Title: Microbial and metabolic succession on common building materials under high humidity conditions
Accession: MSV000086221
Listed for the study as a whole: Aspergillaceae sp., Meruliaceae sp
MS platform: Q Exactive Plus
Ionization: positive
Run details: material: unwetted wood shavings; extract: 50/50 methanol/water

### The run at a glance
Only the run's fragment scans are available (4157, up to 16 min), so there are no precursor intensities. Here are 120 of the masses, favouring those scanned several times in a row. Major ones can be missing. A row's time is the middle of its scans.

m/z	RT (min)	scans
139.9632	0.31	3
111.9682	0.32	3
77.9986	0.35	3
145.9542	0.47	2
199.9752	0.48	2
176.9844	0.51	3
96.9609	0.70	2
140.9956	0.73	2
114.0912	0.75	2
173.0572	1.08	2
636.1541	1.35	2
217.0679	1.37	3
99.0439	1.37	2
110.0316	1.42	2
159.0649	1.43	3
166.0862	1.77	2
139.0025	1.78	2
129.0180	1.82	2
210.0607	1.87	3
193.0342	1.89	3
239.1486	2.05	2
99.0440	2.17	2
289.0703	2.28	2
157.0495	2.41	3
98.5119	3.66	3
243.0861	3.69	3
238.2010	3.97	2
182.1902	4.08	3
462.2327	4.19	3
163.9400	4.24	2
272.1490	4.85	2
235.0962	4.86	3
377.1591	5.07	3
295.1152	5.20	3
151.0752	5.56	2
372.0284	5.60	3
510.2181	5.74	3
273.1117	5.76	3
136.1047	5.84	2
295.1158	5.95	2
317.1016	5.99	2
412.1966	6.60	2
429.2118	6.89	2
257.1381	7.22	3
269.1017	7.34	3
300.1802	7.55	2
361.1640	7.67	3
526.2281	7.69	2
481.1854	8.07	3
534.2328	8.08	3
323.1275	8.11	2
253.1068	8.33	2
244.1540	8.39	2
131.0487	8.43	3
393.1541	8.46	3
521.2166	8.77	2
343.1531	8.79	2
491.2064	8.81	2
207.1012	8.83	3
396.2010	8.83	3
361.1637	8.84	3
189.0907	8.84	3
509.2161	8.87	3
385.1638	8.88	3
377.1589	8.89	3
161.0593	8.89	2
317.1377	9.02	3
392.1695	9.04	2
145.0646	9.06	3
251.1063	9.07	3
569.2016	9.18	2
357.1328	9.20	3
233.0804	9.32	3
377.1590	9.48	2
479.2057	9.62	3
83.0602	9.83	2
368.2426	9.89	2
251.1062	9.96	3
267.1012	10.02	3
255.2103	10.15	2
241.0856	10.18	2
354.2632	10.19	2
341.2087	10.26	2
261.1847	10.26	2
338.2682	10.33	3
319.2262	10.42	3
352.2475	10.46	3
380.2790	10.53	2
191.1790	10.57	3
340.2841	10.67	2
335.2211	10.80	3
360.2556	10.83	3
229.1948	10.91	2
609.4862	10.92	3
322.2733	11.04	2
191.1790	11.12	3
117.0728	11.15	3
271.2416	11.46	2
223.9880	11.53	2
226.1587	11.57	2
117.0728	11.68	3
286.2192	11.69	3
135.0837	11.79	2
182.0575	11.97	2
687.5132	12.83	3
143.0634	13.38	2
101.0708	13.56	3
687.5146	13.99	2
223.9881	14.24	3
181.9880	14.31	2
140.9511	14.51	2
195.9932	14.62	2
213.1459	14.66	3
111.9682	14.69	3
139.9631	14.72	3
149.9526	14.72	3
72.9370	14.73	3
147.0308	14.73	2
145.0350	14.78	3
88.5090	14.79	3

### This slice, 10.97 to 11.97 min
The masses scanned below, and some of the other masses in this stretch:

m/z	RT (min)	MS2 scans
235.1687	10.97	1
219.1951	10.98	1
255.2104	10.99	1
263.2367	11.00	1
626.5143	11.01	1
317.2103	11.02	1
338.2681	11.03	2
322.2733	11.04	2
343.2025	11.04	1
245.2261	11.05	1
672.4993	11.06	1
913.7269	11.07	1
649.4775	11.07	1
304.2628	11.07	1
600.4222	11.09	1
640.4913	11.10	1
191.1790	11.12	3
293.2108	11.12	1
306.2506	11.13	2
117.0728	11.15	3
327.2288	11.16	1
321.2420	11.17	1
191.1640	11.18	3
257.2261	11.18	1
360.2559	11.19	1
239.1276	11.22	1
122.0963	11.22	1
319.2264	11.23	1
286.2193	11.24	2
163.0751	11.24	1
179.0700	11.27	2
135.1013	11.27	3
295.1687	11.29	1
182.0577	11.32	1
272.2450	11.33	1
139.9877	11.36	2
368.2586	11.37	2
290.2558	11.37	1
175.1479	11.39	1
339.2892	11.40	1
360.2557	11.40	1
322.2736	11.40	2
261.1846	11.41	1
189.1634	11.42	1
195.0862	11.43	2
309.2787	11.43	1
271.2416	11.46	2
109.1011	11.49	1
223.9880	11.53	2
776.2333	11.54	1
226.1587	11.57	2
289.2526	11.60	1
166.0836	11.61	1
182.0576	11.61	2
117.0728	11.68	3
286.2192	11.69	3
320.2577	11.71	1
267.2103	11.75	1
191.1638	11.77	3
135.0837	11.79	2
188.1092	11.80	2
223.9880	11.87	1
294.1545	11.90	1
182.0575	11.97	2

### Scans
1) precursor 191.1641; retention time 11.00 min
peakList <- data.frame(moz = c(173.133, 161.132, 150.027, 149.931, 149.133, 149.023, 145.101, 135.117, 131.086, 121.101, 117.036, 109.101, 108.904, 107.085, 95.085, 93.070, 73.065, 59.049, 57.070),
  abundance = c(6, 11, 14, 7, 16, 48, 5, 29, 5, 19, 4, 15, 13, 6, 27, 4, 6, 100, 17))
Likely formula C10H22O3 ([M+H]+, ion C10H23O3+).
Candidates for C10H22O3 [M+H]+, with the chance of each:
  1-(1-butoxypropan-2-yloxy)propan-2-ol, CCCCOCC(C)OCC(C)O, p=0.17
  3-(3-butoxypropoxy)propan-1-ol, CCCCOCCCOCCCO (in silico), p=0.03
  other, p=0.80
Annotated peaks:
  121.101: C9H13+
  109.101: C8H13+
  107.085: C8H11+
  95.085: C7H11+
  93.070: C7H9+
  73.065: C4H9O+
  59.049: C3H7O+
  57.070: C4H9+

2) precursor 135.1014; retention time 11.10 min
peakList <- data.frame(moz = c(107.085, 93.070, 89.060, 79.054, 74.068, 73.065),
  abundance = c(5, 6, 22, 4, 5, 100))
Ion formula C6H15O3+; adduct and structure open.
Annotated peaks:
  89.060: C4H9O2+ (C2H6O lost)
  73.065: C4H9O+ (C2H6O2 lost)

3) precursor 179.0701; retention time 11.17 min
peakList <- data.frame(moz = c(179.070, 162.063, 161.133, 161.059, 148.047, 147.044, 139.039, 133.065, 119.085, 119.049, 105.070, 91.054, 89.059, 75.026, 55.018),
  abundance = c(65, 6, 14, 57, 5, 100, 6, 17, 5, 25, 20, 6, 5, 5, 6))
Coniferyl aldehyde, C10H10O3, [M+H]+, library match (level 2). SMILES COc1cc(C=CC=O)ccc1O.
Annotated peaks:
  179.070: C10H11O3+ (precursor)
  161.059: C10H9O2+ (H2O lost)
  147.044: C9H7O2+ coumaroyl acylium
  133.065: C9H9O+ (CH2O2 lost)
  119.049: C8H7O+ (C2H4O2 lost)
  105.070: C8H9+ (C2H2O3 lost)
  91.054: C7H7+ benzyl/tropylium
  55.018: C3H3O+

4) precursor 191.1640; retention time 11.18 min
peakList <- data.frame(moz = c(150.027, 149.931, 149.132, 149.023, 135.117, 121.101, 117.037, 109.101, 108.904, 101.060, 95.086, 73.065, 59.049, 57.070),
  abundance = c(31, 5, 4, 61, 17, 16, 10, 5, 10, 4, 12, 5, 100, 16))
Likely formula C10H22O3 ([M+H]+, ion C10H23O3+).
Candidates for C10H22O3 [M+H]+, with the chance of each:
  1-(1-butoxypropan-2-yloxy)propan-2-ol, CCCCOCC(C)OCC(C)O, p=0.17
  3-(3-butoxypropoxy)propan-1-ol, CCCCOCCCOCCCO (in silico), p=0.03
  other, p=0.80
Annotated peaks:
  121.101: C9H13+
  109.101: C8H13+
  101.060: C5H9O2+
  95.086: C7H11+
  73.065: C4H9O+
  59.049: C3H7O+
  57.070: C4H9+

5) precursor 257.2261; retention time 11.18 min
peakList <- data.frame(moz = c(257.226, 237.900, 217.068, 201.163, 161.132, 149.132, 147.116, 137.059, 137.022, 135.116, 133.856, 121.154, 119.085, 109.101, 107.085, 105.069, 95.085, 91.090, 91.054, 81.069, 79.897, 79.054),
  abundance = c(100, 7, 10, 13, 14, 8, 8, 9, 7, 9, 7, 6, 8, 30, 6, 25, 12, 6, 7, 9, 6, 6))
Ion formula C19H29+; adduct and structure open.
Annotated peaks:
  257.226: C19H29+ (precursor)
  201.163: C15H21+ (C4H8 lost)
  161.132: C12H17+ (C7H12 lost)
  149.132: C11H17+
  147.116: C11H15+
  135.116: C10H15+
  119.085: C9H11+
  109.101: C8H13+
  107.085: C8H11+
  105.069: C8H9+
  95.085: C7H11+
  91.054: C7H7+
  81.069: C6H9+
  79.054: C6H7+

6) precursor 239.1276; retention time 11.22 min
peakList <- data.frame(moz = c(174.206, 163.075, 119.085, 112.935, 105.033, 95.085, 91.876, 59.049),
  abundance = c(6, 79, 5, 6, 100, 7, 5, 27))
Likely formula C13H18O4 ([M+H]+, ion C13H19O4+).
Candidates for C13H18O4 [M+H]+, with the chance of each:
  2-[2-(2-methoxyethoxy)ethoxy]-1-phenylethanone, COCCOCCOCC(=O)c1ccccc1, p=0.14
  1-(2-hydroxypropoxy)propan-2-yl benzoate, CC(O)COCC(C)OC(=O)c1ccccc1, p=0.09
  other, p=0.77
Annotated peaks:
  163.075: C10H11O2+ (C3H8O2 lost)
  119.085: C9H11+
  105.033: C7H5O+
  95.085: C7H11+
  59.049: C3H7O+

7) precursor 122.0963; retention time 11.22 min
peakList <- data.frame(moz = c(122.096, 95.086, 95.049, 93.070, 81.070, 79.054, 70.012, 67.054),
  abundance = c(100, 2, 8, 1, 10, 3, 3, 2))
Ion formula C8H12N+; adduct and structure open.
Annotated peaks:
  122.096: C8H12N+ (precursor)
  95.086: C7H11+ (HCN lost)
  93.070: C7H9+ (CH3N lost)
  81.070: C6H9+ (C2H3N lost)
  79.054: C6H7+ (C2H5N lost)
  67.054: C5H7+ (C3H5N lost)

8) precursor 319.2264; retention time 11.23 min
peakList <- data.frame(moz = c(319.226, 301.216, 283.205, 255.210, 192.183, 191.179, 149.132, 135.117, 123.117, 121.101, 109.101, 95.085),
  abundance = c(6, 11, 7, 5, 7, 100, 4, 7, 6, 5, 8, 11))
Ion formula C20H31O3+; adduct and structure open.
Annotated peaks:
  319.226: C20H31O3+ (precursor)
  301.216: C20H29O2+ (H2O lost)
  283.205: C20H27O+ (2 H2O lost)
  255.210: C19H27+ (CH2O2 + H2O lost)
  191.179: C14H23+
  149.132: C11H17+
  135.117: C10H15+
  123.117: C9H15+
  121.101: C9H13+
  109.101: C8H13+
  95.085: C7H11+

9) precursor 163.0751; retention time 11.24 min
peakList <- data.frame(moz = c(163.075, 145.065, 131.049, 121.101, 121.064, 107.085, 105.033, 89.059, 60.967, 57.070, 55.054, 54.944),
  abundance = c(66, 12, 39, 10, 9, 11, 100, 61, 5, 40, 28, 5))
Ion formula C10H11O2+; adduct and structure open. Possibly formed in the source.
Annotated peaks:
  163.075: C10H11O2+ (precursor)
  145.065: C10H9O+ (H2O lost)
  131.049: C9H7O+ (CH4O lost)
  121.064: C8H9O+ (C2H2O lost)
  107.085: C8H11+ (C2O2 lost)
  105.033: C7H5O+ (C3H6O lost)
  55.054: C4H7+

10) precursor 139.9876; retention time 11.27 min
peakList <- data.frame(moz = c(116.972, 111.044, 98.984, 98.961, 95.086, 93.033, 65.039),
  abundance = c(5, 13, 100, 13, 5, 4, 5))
Likely inorganic or metal-containing ion.

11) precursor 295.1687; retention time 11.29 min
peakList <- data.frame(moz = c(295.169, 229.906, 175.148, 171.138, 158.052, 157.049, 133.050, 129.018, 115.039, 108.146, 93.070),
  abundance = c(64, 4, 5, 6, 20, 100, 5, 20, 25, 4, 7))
Best ion formula, uncertain: C20H23O2+. Another ion of the same compound would help confirm this. Much of the strong signal is not assigned to this ion.

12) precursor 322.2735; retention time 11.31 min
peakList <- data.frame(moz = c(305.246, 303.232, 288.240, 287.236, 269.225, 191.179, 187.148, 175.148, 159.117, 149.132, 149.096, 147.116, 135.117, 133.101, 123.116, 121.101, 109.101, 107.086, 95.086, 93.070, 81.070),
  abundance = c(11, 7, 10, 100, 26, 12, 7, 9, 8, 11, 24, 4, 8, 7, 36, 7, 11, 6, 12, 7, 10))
Likely formula C20H32O2 ([M+NH4]+, ion C20H36NO2+).
Annotated peaks:
  305.246: C20H33O2+ (NH3 lost)
  287.236: C20H31O+ (H2O + NH3 lost)
  269.225: C20H29+ (2 H2O + NH3 lost)
  191.179: C14H23+
  175.148: C13H19+
  159.117: C12H15+
  149.132: C11H17+
  149.096: C10H13O+
  147.116: C11H15+
  135.117: C10H15+
  133.101: C10H13+
  123.116: C9H15+
  121.101: C9H13+
  109.101: C8H13+
  107.086: C8H11+
  95.086: C7H11+
  93.070: C7H9+
  81.070: C6H9+

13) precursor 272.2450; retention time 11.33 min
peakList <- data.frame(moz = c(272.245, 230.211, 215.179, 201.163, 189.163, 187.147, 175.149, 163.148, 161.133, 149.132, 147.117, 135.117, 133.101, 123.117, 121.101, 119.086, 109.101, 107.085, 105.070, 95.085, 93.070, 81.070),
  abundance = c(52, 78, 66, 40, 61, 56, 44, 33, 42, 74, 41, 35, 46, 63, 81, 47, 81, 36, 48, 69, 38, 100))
Ion formula C20H31+; adduct and structure open. What was isolated is the M+1 isotope of that ion.

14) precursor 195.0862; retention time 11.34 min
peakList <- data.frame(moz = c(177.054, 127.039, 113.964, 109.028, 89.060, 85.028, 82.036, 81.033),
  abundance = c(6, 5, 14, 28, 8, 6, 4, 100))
Likely formula C7H14O6 ([M+H]+, ion C7H15O6+). Class: Organooxygen compounds.
Candidates for C7H14O6 [M+H]+, with the chance of each:
  Quebrachitol, COC1C(O)C(O)C(O)C(O)C1O, p=0.21
  other, p=0.79
Annotated peaks:
  127.039: C6H7O3+
  109.028: C6H5O2+
  89.060: C4H9O2+
  85.028: C4H5O2+
  81.033: C5H5O+

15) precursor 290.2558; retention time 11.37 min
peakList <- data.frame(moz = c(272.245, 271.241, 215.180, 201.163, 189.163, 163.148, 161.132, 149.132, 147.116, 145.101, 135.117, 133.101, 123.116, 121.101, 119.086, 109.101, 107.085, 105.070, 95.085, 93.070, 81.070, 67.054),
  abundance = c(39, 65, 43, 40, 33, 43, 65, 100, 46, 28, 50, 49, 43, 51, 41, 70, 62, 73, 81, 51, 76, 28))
Precursor loses H2O to 272.245. Small ions: 123.116 C9H15+, 109.101 C8H13+, 95.085 C7H11+, 81.070 C6H9+, 67.054 C5H7+. Formula: undetermined. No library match.

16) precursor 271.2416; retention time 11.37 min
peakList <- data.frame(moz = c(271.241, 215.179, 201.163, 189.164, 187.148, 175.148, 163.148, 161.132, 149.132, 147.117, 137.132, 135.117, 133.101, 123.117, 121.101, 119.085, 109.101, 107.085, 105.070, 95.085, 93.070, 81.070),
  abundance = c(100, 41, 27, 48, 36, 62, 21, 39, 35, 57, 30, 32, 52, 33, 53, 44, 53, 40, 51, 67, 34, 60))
Ion formula C20H31+; adduct and structure open.
Annotated peaks:
  271.241: C20H31+ (precursor)
  215.179: C16H23+ (C4H8 lost)
  201.163: C15H21+ (C5H10 lost)
  189.164: C14H21+ (C6H10 lost)
  187.148: C14H19+ (C6H12 lost)
  175.148: C13H19+ (C7H12 lost)
  163.148: C12H19+
  161.132: C12H17+
  149.132: C11H17+
  147.117: C11H15+
  137.132: C10H17+
  135.117: C10H15+
  133.101: C10H13+
  123.117: C9H15+
  121.101: C9H13+
  119.085: C9H11+
  109.101: C8H13+
  107.085: C8H11+
  105.070: C8H9+
  95.085: C7H11+
  93.070: C7H9+
  81.070: C6H9+

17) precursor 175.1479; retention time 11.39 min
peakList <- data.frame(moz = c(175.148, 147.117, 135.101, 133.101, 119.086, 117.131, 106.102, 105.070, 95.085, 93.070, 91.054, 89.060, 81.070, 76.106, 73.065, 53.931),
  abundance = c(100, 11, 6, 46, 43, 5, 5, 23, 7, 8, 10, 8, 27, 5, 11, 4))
Ion formula C13H19+; adduct and structure open.
Annotated peaks:
  175.148: C13H19+ (precursor)
  147.117: C11H15+ (C2H4 lost)
  133.101: C10H13+ (C3H6 lost)
  119.086: C9H11+ (C4H8 lost)
  105.070: C8H9+ (C5H10 lost)
  95.085: C7H11+ (C6H8 lost)
  93.070: C7H9+ (C6H10 lost)
  91.054: C7H7+ (C6H12 lost)
  81.070: C6H9+ (C7H10 lost)

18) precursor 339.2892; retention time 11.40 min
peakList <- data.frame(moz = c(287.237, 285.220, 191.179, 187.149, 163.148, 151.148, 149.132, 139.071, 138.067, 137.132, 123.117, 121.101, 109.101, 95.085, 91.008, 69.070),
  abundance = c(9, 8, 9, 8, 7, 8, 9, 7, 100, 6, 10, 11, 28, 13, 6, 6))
Best ion formula, uncertain: C21H39O3+.
Annotated peaks:
  287.237: C20H31O+
  191.179: C14H23+
  163.148: C12H19+
  151.148: C11H19+
  149.132: C11H17+
  138.067: C8H10O2+•
  137.132: C10H17+
  123.117: C9H15+
  121.101: C9H13+
  109.101: C8H13+
  95.085: C7H11+
  69.070: C5H9+

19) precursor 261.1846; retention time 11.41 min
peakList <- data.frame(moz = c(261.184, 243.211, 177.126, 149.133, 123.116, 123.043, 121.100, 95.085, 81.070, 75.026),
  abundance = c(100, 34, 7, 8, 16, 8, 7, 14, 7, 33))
Best ion formula, uncertain: C17H25O2+.

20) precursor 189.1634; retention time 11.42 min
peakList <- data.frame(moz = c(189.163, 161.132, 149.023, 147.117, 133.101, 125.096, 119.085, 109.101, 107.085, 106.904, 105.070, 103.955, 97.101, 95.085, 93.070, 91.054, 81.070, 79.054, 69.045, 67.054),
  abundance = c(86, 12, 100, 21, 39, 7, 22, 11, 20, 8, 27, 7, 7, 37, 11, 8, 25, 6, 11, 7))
Ion formula C14H21+; adduct and structure open.
Annotated peaks:
  189.163: C14H21+ (precursor)
  161.132: C12H17+ (C2H4 lost)
  147.117: C11H15+ (C3H6 lost)
  133.101: C10H13+ (C4H8 lost)
  119.085: C9H11+ (C5H10 lost)
  109.101: C8H13+ (C6H8 lost)
  107.085: C8H11+ (C6H10 lost)
  105.070: C8H9+ (C6H12 lost)
  97.101: C7H13+ (C7H8 lost)
  95.085: C7H11+ (C7H10 lost)
  93.070: C7H9+ (C7H12 lost)
  91.054: C7H7+ (C7H14 lost)
  81.070: C6H9+
  79.054: C6H7+
  67.054: C5H7+

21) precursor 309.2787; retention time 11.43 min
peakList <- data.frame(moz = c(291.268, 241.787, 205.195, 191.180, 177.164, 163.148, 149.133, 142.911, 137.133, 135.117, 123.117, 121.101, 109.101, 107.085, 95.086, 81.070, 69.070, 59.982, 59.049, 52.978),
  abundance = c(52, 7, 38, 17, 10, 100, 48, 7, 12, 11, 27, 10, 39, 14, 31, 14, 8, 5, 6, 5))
Ion formula C20H37O2+; adduct and structure open.
Annotated peaks:
  291.268: C20H35O+ (H2O lost)
  205.195: C15H25+
  191.180: C14H23+
  177.164: C13H21+
  163.148: C12H19+
  149.133: C11H17+
  137.133: C10H17+
  135.117: C10H15+
  123.117: C9H15+
  121.101: C9H13+
  109.101: C8H13+
  107.085: C8H11+
  95.086: C7H11+
  81.070: C6H9+
  69.070: C5H9+
  59.049: C3H7O+

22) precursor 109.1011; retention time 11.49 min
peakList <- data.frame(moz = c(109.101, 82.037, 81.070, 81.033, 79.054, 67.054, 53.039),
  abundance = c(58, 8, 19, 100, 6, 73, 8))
Ion formula C8H13+; adduct and structure open. Possibly formed in the source.

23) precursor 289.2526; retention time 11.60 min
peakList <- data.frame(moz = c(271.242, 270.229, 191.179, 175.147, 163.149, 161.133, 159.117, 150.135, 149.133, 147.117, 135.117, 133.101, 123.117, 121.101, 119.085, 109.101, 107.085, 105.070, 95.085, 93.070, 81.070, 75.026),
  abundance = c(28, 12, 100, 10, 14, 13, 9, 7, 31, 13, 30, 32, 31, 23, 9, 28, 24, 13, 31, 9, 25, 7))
Ion formula C20H33O+; adduct and structure open.
Annotated peaks:
  271.242: C20H31+ (H2O lost)
  191.179: C14H23+ (C6H10O lost)
  175.147: C13H19+
  163.149: C12H19+
  161.133: C12H17+
  159.117: C12H15+
  149.133: C11H17+
  147.117: C11H15+
  135.117: C10H15+
  133.101: C10H13+
  123.117: C9H15+
  121.101: C9H13+
  119.085: C9H11+
  109.101: C8H13+
  107.085: C8H11+
  105.070: C8H9+
  95.085: C7H11+
  93.070: C7H9+
  81.070: C6H9+

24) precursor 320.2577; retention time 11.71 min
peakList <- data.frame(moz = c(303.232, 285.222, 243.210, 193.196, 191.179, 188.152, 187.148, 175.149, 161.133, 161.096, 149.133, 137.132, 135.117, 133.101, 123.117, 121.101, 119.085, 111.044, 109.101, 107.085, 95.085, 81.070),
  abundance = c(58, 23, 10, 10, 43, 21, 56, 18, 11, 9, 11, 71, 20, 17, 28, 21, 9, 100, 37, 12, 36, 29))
Ion formula C20H34NO2+; adduct and structure open.
Annotated peaks:
  303.232: C20H31O2+ (NH3 lost)
  285.222: C20H29O+ (H2O + NH3 lost)
  243.210: C18H27+ (C2H7NO2 lost)
  191.179: C14H23+
  187.148: C14H19+
  175.149: C13H19+
  161.133: C12H17+
  161.096: C11H13O+
  149.133: C11H17+
  137.132: C10H17+
  135.117: C10H15+
  133.101: C10H13+
  123.117: C9H15+
  121.101: C9H13+
  119.085: C9H11+
  111.044: C6H7O2+
  109.101: C8H13+
  107.085: C8H11+
  95.085: C7H11+
  81.070: C6H9+

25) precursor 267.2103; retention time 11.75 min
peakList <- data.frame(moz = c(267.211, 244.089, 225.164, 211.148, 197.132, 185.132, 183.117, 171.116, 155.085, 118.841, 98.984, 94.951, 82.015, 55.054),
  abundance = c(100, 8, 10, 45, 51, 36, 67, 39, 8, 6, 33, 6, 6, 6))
Ion formula C20H27+; adduct and structure open.
Annotated peaks:
  267.211: C20H27+ (precursor)
  225.164: C17H21+ (C3H6 lost)
  211.148: C16H19+ (C4H8 lost)
  197.132: C15H17+ (C5H10 lost)
  185.132: C14H17+ (C6H10 lost)
  183.117: C14H15+ (C6H12 lost)
  171.116: C13H15+ (C7H12 lost)
  155.085: C12H11+
  55.054: C4H7+

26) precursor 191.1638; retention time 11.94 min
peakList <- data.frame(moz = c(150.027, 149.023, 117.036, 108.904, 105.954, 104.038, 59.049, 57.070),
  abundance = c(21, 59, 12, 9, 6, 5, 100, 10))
Likely formula C10H22O3 ([M+H]+, ion C10H23O3+). Class: Organooxygen compounds.
Candidates for C10H22O3 [M+H]+, with the chance of each:
  1-(1-butoxypropan-2-yloxy)propan-2-ol, CCCCOCC(C)OCC(C)O, p=0.17
  3-(3-butoxypropoxy)propan-1-ol, CCCCOCCCOCCCO (in silico), p=0.03
  other, p=0.80
Annotated peaks:
  59.049: C3H7O+
  57.070: C4H9+

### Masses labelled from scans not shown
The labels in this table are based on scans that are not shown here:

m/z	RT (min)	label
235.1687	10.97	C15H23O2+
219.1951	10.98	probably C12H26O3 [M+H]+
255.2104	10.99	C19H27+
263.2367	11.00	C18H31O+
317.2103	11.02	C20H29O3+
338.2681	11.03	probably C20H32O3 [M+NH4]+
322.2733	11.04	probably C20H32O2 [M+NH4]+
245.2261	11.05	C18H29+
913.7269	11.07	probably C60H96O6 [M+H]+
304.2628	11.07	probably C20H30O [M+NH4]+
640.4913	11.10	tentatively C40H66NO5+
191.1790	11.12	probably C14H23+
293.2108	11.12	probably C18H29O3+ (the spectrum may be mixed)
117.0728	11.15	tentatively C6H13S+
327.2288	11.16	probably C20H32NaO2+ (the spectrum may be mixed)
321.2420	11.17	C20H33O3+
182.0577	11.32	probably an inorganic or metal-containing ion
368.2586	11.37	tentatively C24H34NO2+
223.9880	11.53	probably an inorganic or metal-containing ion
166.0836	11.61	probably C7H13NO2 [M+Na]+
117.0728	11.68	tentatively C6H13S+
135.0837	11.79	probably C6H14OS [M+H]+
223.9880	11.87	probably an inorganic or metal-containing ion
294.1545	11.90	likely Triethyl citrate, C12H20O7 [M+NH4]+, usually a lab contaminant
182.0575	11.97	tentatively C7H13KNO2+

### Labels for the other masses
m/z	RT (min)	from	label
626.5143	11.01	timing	probably [2M+NH4]+ of the molecule that gives 322.2733 (C20H32O2)
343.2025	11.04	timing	probably [M+K]+ of the molecule that gives 322.2733 (C20H32O2)
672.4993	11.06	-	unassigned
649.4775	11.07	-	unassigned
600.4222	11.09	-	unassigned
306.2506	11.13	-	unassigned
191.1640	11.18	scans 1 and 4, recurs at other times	probably C10H22O3 [M+H]+ (perhaps background, or a peak's tail)
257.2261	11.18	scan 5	C19H29+
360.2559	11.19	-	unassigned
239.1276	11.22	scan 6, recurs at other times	probably C13H18O4 [M+H]+ (perhaps background, or a peak's tail)
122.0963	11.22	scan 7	C8H12N+
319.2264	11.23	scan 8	C20H31O3+
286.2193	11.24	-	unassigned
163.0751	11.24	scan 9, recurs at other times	C10H11O2+ (perhaps background, or a peak's tail)
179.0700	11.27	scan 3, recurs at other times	putatively Coniferyl aldehyde, C10H10O3 [M+H]+ (perhaps background, or a peak's tail)
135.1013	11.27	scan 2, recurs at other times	C6H15O3+ (perhaps background, or a peak's tail)
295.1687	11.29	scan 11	tentatively C20H23O2+ (the spectrum may be mixed)
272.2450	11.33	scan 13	perhaps an isotope peak of C20H31+
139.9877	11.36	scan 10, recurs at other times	probably an inorganic or metal-containing ion (perhaps background, or a peak's tail)
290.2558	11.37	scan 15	unassigned
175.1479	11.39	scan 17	C13H19+
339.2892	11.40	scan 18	tentatively C21H39O3+
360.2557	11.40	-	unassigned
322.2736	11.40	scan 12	probably C20H32O2 [M+NH4]+
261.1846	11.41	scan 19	tentatively C17H25O2+
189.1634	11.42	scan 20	C14H21+
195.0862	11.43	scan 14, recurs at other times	probably C7H14O6 [M+H]+ (perhaps background, or a peak's tail)
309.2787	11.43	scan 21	C20H37O2+
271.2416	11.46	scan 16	C20H31+
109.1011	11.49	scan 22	probably C8H13+
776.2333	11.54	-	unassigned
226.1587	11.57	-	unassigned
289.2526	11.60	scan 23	C20H33O+
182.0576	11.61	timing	probably [M+K]+ of the molecule that gives 166.0836 (C7H13NO2)
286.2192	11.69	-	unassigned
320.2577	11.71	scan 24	C20H34NO2+
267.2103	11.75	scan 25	C20H27+
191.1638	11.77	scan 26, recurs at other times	probably C10H22O3 [M+H]+ (perhaps background, or a peak's tail)
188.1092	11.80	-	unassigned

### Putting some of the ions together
- At 11.04 min, 3 masses probably come from one molecule, C20H32O2: 322.2733 [M+NH4]+, 343.2025 [M+K]+ and 626.5143 [2M+NH4]+.
- At 11.61 min, 2 masses probably come from one molecule, C7H13NO2: 166.0836 [M+Na]+ and 182.0576 [M+K]+.